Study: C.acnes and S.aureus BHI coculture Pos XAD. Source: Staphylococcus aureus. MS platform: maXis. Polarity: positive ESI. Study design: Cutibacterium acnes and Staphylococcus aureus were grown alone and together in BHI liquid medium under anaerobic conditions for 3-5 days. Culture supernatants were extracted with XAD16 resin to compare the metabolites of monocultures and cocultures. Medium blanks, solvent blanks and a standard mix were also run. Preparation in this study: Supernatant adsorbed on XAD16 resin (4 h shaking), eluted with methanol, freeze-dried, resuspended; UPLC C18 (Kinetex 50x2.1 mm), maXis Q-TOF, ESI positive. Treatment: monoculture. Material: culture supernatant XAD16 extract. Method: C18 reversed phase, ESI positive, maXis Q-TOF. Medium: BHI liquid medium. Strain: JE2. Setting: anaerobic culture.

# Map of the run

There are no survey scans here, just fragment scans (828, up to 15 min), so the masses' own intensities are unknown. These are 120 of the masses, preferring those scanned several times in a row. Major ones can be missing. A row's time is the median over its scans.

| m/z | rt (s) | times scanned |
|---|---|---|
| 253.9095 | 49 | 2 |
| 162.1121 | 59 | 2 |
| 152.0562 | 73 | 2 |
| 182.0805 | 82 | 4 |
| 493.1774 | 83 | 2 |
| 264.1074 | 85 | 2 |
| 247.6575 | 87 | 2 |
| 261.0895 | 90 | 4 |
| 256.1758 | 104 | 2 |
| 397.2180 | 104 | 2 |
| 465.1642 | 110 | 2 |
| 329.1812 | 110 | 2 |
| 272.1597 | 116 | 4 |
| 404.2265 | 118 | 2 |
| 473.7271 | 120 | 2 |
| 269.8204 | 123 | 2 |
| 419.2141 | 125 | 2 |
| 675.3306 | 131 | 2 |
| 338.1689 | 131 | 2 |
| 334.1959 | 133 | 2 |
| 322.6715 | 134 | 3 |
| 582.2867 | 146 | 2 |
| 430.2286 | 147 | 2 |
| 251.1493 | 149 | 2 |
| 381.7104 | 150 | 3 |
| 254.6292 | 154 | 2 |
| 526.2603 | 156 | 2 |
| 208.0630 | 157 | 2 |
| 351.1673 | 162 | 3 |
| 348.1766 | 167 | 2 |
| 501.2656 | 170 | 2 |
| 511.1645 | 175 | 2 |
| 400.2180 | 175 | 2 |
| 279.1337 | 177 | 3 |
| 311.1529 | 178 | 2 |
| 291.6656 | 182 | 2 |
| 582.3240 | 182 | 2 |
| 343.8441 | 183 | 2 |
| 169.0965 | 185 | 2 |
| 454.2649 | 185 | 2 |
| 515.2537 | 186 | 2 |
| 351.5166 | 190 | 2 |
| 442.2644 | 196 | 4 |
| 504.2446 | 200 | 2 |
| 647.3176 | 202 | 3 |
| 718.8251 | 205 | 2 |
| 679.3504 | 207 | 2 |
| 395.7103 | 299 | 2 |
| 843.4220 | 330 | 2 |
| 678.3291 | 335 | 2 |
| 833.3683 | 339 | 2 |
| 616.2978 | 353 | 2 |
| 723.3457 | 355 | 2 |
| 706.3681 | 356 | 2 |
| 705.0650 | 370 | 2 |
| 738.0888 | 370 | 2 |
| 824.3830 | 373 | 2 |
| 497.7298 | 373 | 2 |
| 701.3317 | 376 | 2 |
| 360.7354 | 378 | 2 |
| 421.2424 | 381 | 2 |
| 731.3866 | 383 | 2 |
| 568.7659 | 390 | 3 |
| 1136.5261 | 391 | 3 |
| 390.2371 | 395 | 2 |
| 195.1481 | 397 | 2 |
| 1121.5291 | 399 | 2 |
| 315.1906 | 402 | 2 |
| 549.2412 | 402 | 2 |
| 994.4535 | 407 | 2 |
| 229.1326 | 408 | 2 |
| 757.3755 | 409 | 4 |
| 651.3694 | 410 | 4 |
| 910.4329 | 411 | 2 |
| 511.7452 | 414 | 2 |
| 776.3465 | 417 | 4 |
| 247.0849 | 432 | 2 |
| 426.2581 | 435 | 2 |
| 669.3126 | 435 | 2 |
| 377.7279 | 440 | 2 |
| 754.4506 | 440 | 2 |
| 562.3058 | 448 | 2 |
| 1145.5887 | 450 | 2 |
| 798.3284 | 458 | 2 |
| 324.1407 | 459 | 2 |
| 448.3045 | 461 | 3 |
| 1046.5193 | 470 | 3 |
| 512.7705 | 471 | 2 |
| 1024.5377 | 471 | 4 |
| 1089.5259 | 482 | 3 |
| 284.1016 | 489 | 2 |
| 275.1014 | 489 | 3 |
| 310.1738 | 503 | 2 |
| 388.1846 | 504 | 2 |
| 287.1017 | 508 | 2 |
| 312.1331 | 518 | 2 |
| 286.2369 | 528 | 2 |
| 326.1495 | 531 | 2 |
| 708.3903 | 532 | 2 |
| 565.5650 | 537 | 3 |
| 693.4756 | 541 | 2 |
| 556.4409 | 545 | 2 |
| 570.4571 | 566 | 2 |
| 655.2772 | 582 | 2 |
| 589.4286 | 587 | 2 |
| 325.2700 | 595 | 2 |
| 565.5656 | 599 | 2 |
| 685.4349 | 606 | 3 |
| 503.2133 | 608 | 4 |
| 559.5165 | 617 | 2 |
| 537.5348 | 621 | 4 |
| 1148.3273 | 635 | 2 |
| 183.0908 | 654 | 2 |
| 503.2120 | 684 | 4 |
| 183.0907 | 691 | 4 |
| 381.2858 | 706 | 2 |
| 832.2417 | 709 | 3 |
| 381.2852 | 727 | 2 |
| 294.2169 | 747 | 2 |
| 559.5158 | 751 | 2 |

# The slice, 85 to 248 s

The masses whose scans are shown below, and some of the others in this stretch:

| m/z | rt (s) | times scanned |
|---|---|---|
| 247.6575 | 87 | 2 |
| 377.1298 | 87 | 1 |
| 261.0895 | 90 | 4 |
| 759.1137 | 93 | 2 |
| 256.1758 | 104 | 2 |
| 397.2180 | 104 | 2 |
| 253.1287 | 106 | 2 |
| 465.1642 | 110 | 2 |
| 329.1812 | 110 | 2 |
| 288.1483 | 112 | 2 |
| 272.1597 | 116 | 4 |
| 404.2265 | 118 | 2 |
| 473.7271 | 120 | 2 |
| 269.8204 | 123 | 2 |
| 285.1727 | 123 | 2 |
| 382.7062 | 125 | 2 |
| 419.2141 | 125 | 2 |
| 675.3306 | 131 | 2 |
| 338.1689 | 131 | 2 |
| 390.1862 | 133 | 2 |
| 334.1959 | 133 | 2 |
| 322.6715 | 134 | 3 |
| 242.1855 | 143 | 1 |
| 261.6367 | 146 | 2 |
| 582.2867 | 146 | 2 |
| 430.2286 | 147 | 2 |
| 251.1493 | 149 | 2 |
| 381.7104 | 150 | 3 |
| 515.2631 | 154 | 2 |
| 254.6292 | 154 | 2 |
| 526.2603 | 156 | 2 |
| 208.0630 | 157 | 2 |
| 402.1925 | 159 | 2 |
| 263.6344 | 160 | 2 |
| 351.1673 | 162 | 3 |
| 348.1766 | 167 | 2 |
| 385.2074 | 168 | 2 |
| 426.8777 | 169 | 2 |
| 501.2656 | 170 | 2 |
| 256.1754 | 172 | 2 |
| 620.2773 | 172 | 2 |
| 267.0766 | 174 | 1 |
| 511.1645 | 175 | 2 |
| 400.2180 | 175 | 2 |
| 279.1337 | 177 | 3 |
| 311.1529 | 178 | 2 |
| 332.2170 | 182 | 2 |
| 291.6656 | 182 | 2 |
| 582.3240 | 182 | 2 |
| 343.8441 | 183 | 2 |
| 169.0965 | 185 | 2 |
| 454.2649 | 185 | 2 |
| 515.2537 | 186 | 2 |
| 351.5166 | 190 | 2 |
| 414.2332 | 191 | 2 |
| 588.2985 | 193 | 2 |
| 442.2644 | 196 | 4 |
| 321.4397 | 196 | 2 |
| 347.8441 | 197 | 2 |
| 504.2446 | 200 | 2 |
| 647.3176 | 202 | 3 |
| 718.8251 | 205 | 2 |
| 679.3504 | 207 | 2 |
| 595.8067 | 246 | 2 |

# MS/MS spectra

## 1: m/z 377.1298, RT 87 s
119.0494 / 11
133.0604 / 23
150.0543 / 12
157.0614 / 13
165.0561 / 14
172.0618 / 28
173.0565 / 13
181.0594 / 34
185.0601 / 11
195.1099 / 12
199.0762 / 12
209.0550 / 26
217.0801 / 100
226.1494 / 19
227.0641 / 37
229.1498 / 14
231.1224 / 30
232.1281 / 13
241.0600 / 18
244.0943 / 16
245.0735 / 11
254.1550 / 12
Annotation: Formula: undetermined. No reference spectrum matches.

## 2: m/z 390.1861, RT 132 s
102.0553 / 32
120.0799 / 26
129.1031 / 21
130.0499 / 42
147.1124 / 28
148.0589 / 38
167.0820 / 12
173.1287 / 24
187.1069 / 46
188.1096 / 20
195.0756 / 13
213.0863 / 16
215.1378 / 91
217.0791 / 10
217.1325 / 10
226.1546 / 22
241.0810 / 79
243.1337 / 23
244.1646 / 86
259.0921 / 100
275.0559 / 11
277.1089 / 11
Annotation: Ion C16H28N3O8+, likely [M+H]+ of C16H27N3O8; structure open. Likely class: Polypeptides.
Peak formulas, by exact mass: 259.0921 = C10H15N2O6+ | 244.1646 = C11H22N3O3+ | 243.1337 = C11H19N2O4+ | 241.0810 = C10H13N2O5+ | 226.1546 = C11H20N3O2+ | 217.1325 = C13H17N2O+ | 215.1378 = C10H19N2O3+ | 213.0863 = C9H13N2O4+ | 195.0756 = C9H11N2O3+ | 187.1069 = C8H15N2O3+ | 173.1287 = C8H17N2O2+ | 148.0589 = C5H10NO4+ | 147.1124 = C6H15N2O2+ | 130.0499 = C5H8NO3+ | 120.0799 = C8H10N+ | 102.0553 = C4H8NO2+
Structure candidates for C16H27N3O8 [M+H]+, most likely first: Leu-Glu-Glu, CC(C)CC(N)C(=O)NC(CCC(=O)O)C(=O)NC(CCC(=O)O)C(=O)O, p=14% | Ile-Glu-Glu, CCC(C)C(N)C(=O)NC(CCC(=O)O)C(=O)NC(CCC(=O)O)C(=O)O, p=10% | none of these, p=76%

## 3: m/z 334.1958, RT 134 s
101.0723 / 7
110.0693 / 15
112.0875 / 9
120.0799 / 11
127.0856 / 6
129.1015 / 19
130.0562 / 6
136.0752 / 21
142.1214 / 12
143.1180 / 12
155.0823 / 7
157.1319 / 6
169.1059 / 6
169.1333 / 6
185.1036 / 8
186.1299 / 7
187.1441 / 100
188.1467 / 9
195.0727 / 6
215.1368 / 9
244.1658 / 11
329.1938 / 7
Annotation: Ion C14H28N3O6+, likely [M+H]+ of C14H27N3O6; structure open.
Peak formulas, by exact mass: 187.1441 = C9H19N2O2+ | 169.1333 = C9H17N2O+ | 143.1180 = C7H15N2O+ | 142.1214 = C8H16NO+ | 136.0752 = C8H10NO+ | 129.1015 = C6H13N2O+ | 127.0856 = C6H11N2O+ | 120.0799 = C8H10N+

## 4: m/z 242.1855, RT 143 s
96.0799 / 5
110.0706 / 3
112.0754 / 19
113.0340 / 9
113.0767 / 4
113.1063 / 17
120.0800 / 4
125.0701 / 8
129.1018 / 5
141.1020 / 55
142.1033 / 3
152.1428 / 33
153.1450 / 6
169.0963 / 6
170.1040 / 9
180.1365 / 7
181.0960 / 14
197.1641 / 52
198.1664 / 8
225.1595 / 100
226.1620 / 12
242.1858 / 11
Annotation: Ion C12H24N3O2+, likely [M+H]+ of C12H23N3O2; structure open.
Peak formulas, by exact mass: 242.1858 = C12H24N3O2+ precursor | 225.1595 = C12H21N2O2+ (loss of NH3) | 197.1641 = C11H21N2O+ (loss of CH3NO) | 169.0963 = C8H13N2O2+ (loss of C4H11N) | 152.1428 = C10H18N+ (loss of C2H6N2O2) | 141.1020 = C7H13N2O+ | 129.1018 = C6H13N2O+ | 125.0701 = C6H9N2O+ | 113.1063 = C6H13N2+ | 113.0340 = C4H5N2O2+ | 112.0754 = C6H10NO+ | 96.0799 = C6H10N+
Structure candidates for C12H23N3O2 [M+H]+, most likely first: 3-(4-aminobutyl)-6-(2-methylpropyl)piperazine-2,5-dione, CC(C)CC1NC(=O)C(CCCCN)NC1=O, p=25% | 3-(4-aminobutyl)-6-[(2S)-butan-2-yl]piperazine-2,5-dione, CCC(C)C1NC(=O)C(CCCCN)NC1=O (in silico), p=6% | none of these, p=69%

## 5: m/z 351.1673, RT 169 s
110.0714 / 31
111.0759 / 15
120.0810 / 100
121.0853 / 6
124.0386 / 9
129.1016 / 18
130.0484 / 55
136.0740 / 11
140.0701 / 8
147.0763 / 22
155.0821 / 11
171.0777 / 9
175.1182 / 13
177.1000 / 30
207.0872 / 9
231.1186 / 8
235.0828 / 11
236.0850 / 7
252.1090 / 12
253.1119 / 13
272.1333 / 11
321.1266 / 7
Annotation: [M+H]+ of C16H22N4O5; a weak lead is Gly-Phe-Gln, NCC(=O)NC(Cc1ccccc1)C(=O)NC(CCC(N)=O)C(=O)O or something close to it.
Peak formulas, by exact mass: 252.1090 = C12H16N2O4+• | 207.0872 = C9H11N4O2+ | 175.1182 = C6H15N4O2+ | 147.0763 = C5H11N2O3+ | 140.0701 = C7H10NO2+ | 136.0740 = C6H8N4+• | 129.1016 = C6H13N2O+ | 124.0386 = C6H6NO2+ | 120.0810 = C8H10N+ | 110.0714 = C5H8N3+
Structure candidates for C16H22N4O5 [M+H]+, most likely first: Gly-Phe-Gln, NCC(=O)NC(Cc1ccccc1)C(=O)NC(CCC(N)=O)C(=O)O, p=35% | none of these, p=65%

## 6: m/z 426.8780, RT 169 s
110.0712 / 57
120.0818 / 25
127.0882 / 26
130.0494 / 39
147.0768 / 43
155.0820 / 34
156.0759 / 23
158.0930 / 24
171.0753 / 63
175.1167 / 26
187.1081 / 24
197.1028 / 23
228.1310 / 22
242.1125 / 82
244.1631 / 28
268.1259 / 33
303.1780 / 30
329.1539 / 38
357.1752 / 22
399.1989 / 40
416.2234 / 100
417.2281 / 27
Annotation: By mass alone: 171.0753 C7H11N2O3+, 156.0759 C6H10N3O2+, 130.0494 C5H8NO3+. Formula: undetermined. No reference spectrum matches.

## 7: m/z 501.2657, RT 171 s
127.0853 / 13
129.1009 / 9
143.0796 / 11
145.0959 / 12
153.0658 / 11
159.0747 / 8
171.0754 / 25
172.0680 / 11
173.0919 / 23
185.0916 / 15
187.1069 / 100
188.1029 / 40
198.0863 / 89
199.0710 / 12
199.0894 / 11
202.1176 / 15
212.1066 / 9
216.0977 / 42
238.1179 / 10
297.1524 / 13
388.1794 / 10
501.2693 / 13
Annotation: Tentative composition C21H37N6O8+.
Peak formulas, by exact mass: 501.2693 = C21H37N6O8+ precursor | 388.1794 = C15H26N5O7+ | 297.1524 = C12H25O8+ | 238.1179 = C11H16N3O3+ | 216.0977 = C8H14N3O4+ | 212.1066 = C14H14NO+ | 202.1176 = C8H16N3O3+ | 198.0863 = C8H12N3O3+ | 188.1029 = C7H14N3O3+ | 187.1069 = C8H15N2O3+ | 185.0916 = C8H13N2O3+ | 173.0919 = C7H13N2O3+ | 171.0754 = C7H11N2O3+ | 153.0658 = C7H9N2O2+ | 145.0959 = C6H13N2O2+ | 129.1009 = C6H13N2O+ | 127.0853 = C6H11N2O+

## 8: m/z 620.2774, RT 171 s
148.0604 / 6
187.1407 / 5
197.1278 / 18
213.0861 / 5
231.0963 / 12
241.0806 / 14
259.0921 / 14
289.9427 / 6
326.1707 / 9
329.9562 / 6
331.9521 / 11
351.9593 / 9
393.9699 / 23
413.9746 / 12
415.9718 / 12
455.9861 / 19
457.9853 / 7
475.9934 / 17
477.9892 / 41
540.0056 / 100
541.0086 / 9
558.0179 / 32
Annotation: Composition C25H42N5O13+; not identified further. This scan alone may not settle the call. Much of the strong signal is not assigned to this ion.

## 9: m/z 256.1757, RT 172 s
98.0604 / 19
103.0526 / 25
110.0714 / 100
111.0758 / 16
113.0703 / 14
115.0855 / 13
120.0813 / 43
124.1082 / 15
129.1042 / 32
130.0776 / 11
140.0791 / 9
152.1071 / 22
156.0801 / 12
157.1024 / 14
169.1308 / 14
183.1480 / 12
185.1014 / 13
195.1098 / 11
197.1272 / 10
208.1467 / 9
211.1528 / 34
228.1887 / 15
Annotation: By mass alone: 115.0855 C5H11N2O+, 113.0703 C5H9N2O+. Formula: undetermined. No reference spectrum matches.

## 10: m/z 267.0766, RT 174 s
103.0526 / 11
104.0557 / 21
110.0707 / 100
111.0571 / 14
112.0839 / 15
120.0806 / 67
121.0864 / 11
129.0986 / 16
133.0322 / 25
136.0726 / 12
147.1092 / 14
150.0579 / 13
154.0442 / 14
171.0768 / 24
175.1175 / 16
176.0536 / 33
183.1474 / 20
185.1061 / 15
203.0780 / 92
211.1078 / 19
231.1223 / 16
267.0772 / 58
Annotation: [M+Na]+ of C10H16N2O3S; a weak lead is Cyclo(L-Pro-OMet), C[S+]([O-])CCC1NC(=O)C2CCCN2C1=O or something close to it. Likely class: Carboxylic acids and derivatives. This ion alone may not settle the call.
Peak formulas, by exact mass: 267.0772 = C10H16N2NaO3S+ precursor | 211.1078 = C10H15N2O3+ (loss of HNaS) | 203.0780 = C9H12N2NaO2+ (loss of CH4OS) | 171.0768 = C10H12NaO+ (loss of H4N2O2S) | 154.0442 = C8H10OS+• | 150.0579 = C5H12NO2S+ | 136.0726 = C6H11NNaO+ | 133.0322 = C5H9O2S+ | 120.0806 = C8H10N+

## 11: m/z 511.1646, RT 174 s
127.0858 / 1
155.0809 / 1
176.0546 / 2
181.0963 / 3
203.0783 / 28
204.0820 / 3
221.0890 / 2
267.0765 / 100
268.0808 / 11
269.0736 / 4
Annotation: Elutes with scan 10, and the two masses fit one molecule, C10H16N2O3S, as [M+Na]+ there and [2M+Na]+ here. So this ion is probably C20H32N4NaO6S2+.
Peak formulas, by exact mass: 203.0783 = C9H12N2NaO2+

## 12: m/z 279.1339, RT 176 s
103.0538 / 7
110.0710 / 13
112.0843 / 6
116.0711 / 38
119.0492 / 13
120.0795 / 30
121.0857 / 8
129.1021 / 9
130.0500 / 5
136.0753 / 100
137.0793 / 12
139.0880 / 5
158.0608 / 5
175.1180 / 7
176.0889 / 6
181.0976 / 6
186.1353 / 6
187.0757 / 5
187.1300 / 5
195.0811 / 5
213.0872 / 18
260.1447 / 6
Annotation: [M+H]+ of C14H18N2O4; a weak lead is tyrosyl-proline, NC(Cc1ccc(O)cc1)C(=O)N1CCCC1C(=O)O or something close to it. Likely class: Carboxylic acids and derivatives.
Peak formulas, by exact mass: 213.0872 = C9H13N2O4+ (loss of C5H6) | 187.0757 = C12H11O2+ (loss of C2H8N2O2) | 136.0753 = C8H10NO+ | 130.0500 = C5H8NO3+ | 129.1021 = C6H13N2O+ | 120.0795 = C8H10N+ | 119.0492 = C8H7O+ | 116.0711 = C5H10NO2+ | 103.0538 = C8H7+

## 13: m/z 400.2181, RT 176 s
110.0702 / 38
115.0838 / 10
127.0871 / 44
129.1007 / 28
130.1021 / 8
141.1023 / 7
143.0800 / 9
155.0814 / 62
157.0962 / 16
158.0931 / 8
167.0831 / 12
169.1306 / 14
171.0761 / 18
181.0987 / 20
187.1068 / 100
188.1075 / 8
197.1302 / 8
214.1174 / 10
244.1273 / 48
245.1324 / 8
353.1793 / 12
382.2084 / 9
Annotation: Ion C17H30N5O6+, likely [M+H]+ of C17H29N5O6; structure open. Likely class: Polypeptides.
Peak formulas, by exact mass: 382.2084 = C17H28N5O5+ (loss of H2O) | 353.1793 = C16H25N4O5+ (loss of CH5NO) | 244.1273 = C10H18N3O4+ | 214.1174 = C9H16N3O3+ | 187.1068 = C8H15N2O3+ | 171.0761 = C7H11N2O3+ | 157.0962 = C7H13N2O2+ | 155.0814 = C7H11N2O2+ | 141.1023 = C7H13N2O+ | 110.0702 = C5H8N3+

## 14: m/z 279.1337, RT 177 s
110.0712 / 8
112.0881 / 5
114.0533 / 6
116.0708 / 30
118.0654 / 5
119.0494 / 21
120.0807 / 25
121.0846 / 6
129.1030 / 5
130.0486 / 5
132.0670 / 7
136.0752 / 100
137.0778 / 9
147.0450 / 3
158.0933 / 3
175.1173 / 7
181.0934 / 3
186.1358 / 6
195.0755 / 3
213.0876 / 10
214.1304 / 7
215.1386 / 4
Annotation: [M+H]+ of C14H18N2O4; a weak lead is tyrosyl-proline, NC(Cc1ccc(O)cc1)C(=O)N1CCCC1C(=O)O or something close to it. Likely class: Carboxylic acids and derivatives.
Peak formulas, by exact mass: 136.0752 = C8H10NO+ | 130.0486 = C5H8NO3+ | 120.0807 = C8H10N+ | 119.0494 = C8H7O+ | 118.0654 = C8H8N+ | 116.0708 = C5H10NO2+

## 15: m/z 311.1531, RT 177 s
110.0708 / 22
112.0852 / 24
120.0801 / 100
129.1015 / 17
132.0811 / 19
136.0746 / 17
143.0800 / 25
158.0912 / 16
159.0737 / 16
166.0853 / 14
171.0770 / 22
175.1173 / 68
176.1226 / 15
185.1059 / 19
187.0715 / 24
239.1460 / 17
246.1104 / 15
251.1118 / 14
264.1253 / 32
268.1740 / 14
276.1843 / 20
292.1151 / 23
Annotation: By mass alone: 158.0912 C6H12N3O2+, 132.0811 C9H10N+, 120.0801 C8H10N+, 110.0708 C5H8N3+. Formula: undetermined. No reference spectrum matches.

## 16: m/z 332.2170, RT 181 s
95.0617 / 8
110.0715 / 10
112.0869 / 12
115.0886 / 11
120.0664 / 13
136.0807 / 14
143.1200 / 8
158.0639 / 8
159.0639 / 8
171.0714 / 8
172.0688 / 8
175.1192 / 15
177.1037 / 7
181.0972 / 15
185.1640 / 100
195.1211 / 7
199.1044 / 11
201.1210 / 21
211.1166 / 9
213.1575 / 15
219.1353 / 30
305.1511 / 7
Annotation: Tentative composition C15H30N3O5+.
Peak formulas, by exact mass: 219.1353 = C12H17N3O+• | 195.1211 = C8H19O5+ | 185.1640 = C10H21N2O+ | 181.0972 = C9H13N2O2+ | 159.0639 = C7H11O4+ | 112.0869 = C5H10N3+ | 110.0715 = C5H8N3+
Structure candidates for C15H29N3O5 [M+H]+, most likely first: Leu-Val-Thr, CC(C)CC(N)C(=O)NC(C(=O)NC(C(=O)O)C(C)O)C(C)C, p=14% | Val-Leu-Thr, CC(C)CC(NC(=O)C(N)C(C)C)C(=O)NC(C(=O)O)C(C)O, p=5% | CCCC(NC(=O)C(N)CC(C)C)C(=O)NC(C(=O)O)C(C)O (in silico), p=3% | none of these, p=78%

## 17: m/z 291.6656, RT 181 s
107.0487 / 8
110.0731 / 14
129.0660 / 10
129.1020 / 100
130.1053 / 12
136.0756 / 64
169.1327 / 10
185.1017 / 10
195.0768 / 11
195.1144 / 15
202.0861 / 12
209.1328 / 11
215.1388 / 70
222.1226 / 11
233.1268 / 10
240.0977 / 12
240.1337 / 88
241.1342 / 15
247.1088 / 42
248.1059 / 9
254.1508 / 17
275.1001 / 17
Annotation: Formula: undetermined. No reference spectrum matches.

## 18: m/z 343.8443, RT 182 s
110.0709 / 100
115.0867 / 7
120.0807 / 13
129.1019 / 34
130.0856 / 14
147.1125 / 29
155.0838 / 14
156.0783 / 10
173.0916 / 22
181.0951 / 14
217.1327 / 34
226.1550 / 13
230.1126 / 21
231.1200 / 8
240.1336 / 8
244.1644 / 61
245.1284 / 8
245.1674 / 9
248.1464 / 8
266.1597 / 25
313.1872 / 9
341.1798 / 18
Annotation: By mass alone: 129.1019 C6H13N2O+, 120.0807 C8H10N+, 115.0867 C5H11N2O+. Formula: undetermined. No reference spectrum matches.

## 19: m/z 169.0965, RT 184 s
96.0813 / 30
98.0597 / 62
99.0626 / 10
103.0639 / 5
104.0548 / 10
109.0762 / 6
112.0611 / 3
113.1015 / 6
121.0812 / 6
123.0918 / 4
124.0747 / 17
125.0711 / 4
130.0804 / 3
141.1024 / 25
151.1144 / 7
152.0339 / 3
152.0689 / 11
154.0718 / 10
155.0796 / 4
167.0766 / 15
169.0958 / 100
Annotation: Ion C8H13N2O2+, likely [M+H]+ of C8H12N2O2; structure open. This scan alone may not settle the call.
Peak formulas, by exact mass: 169.0958 = C8H13N2O2+ precursor | 141.1024 = C7H13N2O+ (loss of CO) | 125.0711 = C6H9N2O+ (loss of C2H4O) | 124.0747 = C7H10NO+ (loss of CH3NO) | 123.0918 = C7H11N2+ (loss of CH2O2) | 109.0762 = C6H9N2+ (loss of C2H4O2) | 98.0597 = C5H8NO+ (loss of C3H5NO) | 96.0813 = C6H10N+ (loss of C2H3NO2)
Structure candidates for C8H12N2O2 [M+H]+, most likely first: Cyclo(-Ala-Pro), CC1N=C(O)C2CCCN2C1=O, p=47% | 3-methyl-6-propan-2-ylidenepiperazine-2,5-dione, CC(C)=C1NC(=O)C(C)NC1=O, p=8% | CC1C(=O)NC(=O)C2CCCN12, p=3% | none of these, p=42%

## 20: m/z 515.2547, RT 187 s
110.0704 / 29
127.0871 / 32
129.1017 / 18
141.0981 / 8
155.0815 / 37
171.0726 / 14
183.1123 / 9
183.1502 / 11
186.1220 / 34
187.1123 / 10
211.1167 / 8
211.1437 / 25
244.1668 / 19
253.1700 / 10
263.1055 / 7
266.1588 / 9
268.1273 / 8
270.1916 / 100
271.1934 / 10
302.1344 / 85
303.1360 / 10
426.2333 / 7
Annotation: By mass alone: 110.0704 C5H8N3+. Formula: undetermined. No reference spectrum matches.

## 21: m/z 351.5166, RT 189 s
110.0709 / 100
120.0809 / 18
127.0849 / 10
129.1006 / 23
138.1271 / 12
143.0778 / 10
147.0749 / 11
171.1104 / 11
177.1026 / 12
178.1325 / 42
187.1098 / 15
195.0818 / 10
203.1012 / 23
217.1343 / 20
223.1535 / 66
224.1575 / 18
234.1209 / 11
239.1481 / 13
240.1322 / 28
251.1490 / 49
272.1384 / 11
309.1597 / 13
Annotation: By mass alone: 138.1271 C9H16N+, 120.0809 C8H10N+. Formula: undetermined. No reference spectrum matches.

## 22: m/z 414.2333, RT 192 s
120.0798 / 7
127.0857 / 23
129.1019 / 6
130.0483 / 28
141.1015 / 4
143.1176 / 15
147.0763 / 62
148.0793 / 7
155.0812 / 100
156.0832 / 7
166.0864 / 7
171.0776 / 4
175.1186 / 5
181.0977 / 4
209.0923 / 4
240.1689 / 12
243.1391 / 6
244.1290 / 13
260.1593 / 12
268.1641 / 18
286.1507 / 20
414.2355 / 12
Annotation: [M+H]+ of C18H31N5O6; a weak lead is CC(C)CC(NC(=O)CNC(=O)C1CCCN1)C(=O)NC(CCC(N)=O)C(=O)O or something close to it. Likely class: Polypeptides.
Peak formulas, by exact mass: 414.2355 = C18H32N5O6+ precursor | 286.1507 = C11H20N5O4+ | 268.1641 = C13H22N3O3+ | 260.1593 = C11H22N3O4+ | 244.1290 = C10H18N3O4+ | 240.1689 = C12H22N3O2+ | 175.1186 = C6H15N4O2+ | 166.0864 = C9H12NO2+ | 155.0812 = C7H11N2O2+ | 147.0763 = C5H11N2O3+ | 143.1176 = C7H15N2O+ | 129.1019 = C6H13N2O+ | 127.0857 = C6H11N2O+ | 120.0798 = C8H10N+
Structure candidates for C18H31N5O6 [M+H]+, most likely first: CC(C)CC(NC(=O)CNC(=O)C1CCCN1)C(=O)NC(CCC(N)=O)C(=O)O, p=19% | CCC(C)C(NC(=O)CNC(=O)C1CCCN1)C(=O)NC(CCC(N)=O)C(=O)O (in silico), p=5% | none of these, p=76%

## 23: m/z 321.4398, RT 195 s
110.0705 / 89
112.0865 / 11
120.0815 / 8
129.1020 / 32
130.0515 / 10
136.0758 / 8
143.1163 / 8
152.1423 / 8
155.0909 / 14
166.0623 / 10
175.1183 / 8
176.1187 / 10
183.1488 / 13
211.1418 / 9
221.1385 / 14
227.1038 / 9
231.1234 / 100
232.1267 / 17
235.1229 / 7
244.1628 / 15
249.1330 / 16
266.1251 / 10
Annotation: By mass alone: 110.0705 C5H8N3+. Formula: undetermined. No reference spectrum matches.

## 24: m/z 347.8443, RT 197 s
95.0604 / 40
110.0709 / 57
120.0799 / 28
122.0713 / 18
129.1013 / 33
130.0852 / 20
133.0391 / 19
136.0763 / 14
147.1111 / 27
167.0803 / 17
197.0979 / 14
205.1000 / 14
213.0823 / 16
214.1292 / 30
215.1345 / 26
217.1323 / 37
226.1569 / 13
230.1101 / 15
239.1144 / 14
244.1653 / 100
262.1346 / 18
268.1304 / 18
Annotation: By mass alone: 120.0799 C8H10N+, 95.0604 C5H7N2+. Formula: undetermined. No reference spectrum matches.

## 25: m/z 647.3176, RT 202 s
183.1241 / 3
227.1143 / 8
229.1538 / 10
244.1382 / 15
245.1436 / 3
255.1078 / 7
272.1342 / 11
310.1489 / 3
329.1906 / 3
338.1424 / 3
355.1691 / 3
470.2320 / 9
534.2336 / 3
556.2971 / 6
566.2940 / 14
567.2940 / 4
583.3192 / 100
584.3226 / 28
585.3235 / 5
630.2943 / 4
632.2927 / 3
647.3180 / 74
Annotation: Tentative composition C26H47N8O9S+.
Peak formulas, by exact mass: 647.3180 = C26H47N8O9S+ precursor | 229.1538 = C11H21N2O3+

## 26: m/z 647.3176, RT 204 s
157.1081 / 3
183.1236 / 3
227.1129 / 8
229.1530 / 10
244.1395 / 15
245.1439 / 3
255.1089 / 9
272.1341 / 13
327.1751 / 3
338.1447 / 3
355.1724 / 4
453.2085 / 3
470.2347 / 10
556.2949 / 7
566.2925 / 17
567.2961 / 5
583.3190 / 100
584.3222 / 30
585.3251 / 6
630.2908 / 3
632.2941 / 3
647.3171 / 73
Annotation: Tentative composition C26H47N8O9S+.
Peak formulas, by exact mass: 647.3171 = C26H47N8O9S+ precursor | 556.2949 = C25H42N5O9+ (loss of CH5N3S) | 244.1395 = C9H18N5O3+ | 229.1530 = C11H21N2O3+

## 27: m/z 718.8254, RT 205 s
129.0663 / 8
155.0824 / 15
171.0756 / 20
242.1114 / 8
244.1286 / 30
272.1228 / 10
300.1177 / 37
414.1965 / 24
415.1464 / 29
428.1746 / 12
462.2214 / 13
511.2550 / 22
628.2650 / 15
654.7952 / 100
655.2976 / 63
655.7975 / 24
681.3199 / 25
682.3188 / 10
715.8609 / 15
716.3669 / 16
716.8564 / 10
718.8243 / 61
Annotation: By mass alone: 171.0756 C7H11N2O3+. Formula: undetermined. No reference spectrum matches.

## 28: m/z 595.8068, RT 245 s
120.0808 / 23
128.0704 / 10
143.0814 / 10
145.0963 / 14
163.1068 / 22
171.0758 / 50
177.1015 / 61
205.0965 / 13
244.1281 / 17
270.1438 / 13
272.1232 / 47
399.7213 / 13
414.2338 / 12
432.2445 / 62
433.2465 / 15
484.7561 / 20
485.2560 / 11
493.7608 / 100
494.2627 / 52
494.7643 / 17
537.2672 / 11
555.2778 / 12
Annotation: By mass alone: 171.0758 C7H11N2O3+, 163.1068 C6H15N2O3+, 145.0963 C6H13N2O2+, 128.0704 C6H10NO2+, 120.0808 C8H10N+. Formula: undetermined. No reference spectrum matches.

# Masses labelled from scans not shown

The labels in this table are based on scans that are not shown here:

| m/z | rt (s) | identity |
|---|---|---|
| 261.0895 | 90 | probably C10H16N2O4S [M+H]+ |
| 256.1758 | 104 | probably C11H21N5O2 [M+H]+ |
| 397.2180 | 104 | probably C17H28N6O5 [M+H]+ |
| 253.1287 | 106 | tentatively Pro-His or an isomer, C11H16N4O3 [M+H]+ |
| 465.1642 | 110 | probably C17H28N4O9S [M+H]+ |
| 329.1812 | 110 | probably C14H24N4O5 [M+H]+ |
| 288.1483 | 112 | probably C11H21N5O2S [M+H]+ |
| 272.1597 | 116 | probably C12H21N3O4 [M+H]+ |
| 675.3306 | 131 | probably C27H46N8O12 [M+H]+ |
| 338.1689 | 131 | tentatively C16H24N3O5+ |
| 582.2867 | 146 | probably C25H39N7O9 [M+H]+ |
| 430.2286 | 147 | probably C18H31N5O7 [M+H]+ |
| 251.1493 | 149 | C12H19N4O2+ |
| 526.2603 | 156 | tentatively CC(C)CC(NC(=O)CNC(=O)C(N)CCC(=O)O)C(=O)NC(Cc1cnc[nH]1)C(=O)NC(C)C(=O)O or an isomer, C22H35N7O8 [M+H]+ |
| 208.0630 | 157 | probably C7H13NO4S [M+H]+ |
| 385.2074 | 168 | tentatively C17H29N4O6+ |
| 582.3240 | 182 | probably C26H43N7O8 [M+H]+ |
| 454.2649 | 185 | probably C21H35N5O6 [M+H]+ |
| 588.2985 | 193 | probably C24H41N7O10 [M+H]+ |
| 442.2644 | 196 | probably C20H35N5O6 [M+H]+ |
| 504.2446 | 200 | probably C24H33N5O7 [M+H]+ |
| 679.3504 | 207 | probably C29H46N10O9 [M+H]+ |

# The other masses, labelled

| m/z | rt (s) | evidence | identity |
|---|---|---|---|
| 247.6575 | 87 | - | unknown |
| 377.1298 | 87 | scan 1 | unknown |
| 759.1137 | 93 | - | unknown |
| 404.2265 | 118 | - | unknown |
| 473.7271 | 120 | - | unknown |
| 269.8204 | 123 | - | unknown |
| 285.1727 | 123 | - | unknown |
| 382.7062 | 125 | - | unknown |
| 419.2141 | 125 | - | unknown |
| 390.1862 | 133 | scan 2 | probably C16H27N3O8 [M+H]+ |
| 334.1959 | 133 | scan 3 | probably C14H27N3O6 [M+H]+ |
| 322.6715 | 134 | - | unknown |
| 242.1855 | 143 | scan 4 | probably C12H23N3O2 [M+H]+ |
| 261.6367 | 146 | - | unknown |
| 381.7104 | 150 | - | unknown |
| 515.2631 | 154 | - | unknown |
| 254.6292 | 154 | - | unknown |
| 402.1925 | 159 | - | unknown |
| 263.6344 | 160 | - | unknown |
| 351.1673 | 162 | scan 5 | tentatively Gly-Phe-Gln or an isomer, C16H22N4O5 [M+H]+ |
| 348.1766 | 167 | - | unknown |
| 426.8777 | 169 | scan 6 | unknown |
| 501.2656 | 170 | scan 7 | tentatively C21H37N6O8+ |
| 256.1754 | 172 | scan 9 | unknown |
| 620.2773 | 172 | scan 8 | probably C25H42N5O13+ (the spectrum may be mixed) |
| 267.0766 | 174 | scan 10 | tentatively Cyclo(L-Pro-OMet) or an isomer, C10H16N2O3S [M+Na]+ |
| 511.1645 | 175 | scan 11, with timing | probably [2M+Na]+ of the molecule that gives 267.0766 (tentatively Cyclo(L-Pro-OMet) or an isomer) |
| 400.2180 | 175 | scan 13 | probably C17H29N5O6 [M+H]+ |
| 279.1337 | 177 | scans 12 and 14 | tentatively tyrosyl-proline or an isomer, C14H18N2O4 [M+H]+ |
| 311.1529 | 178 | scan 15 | unknown |
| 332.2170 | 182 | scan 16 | tentatively C15H30N3O5+ |
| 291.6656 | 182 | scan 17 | unknown |
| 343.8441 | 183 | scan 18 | unknown |
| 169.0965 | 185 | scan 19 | probably C8H12N2O2 [M+H]+ |
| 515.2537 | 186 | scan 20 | unknown |
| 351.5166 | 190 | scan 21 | unknown |
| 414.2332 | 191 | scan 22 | tentatively CC(C)CC(NC(=O)CNC(=O)C1CCCN1)C(=O)NC(CCC(N)=O)C(=O)O or an isomer, C18H31N5O6 [M+H]+ |
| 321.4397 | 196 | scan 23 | unknown |
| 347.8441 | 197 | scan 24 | unknown |
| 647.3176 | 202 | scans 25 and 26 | tentatively C26H47N8O9S+ |
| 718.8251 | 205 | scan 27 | unknown |
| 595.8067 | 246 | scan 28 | unknown |

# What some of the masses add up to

- At 174 s, 2 masses probably come from one molecule, tentatively Cyclo(L-Pro-OMet) or an isomer (C10H16N2O3S): 267.0766 [M+Na]+ and 511.1645 [2M+Na]+.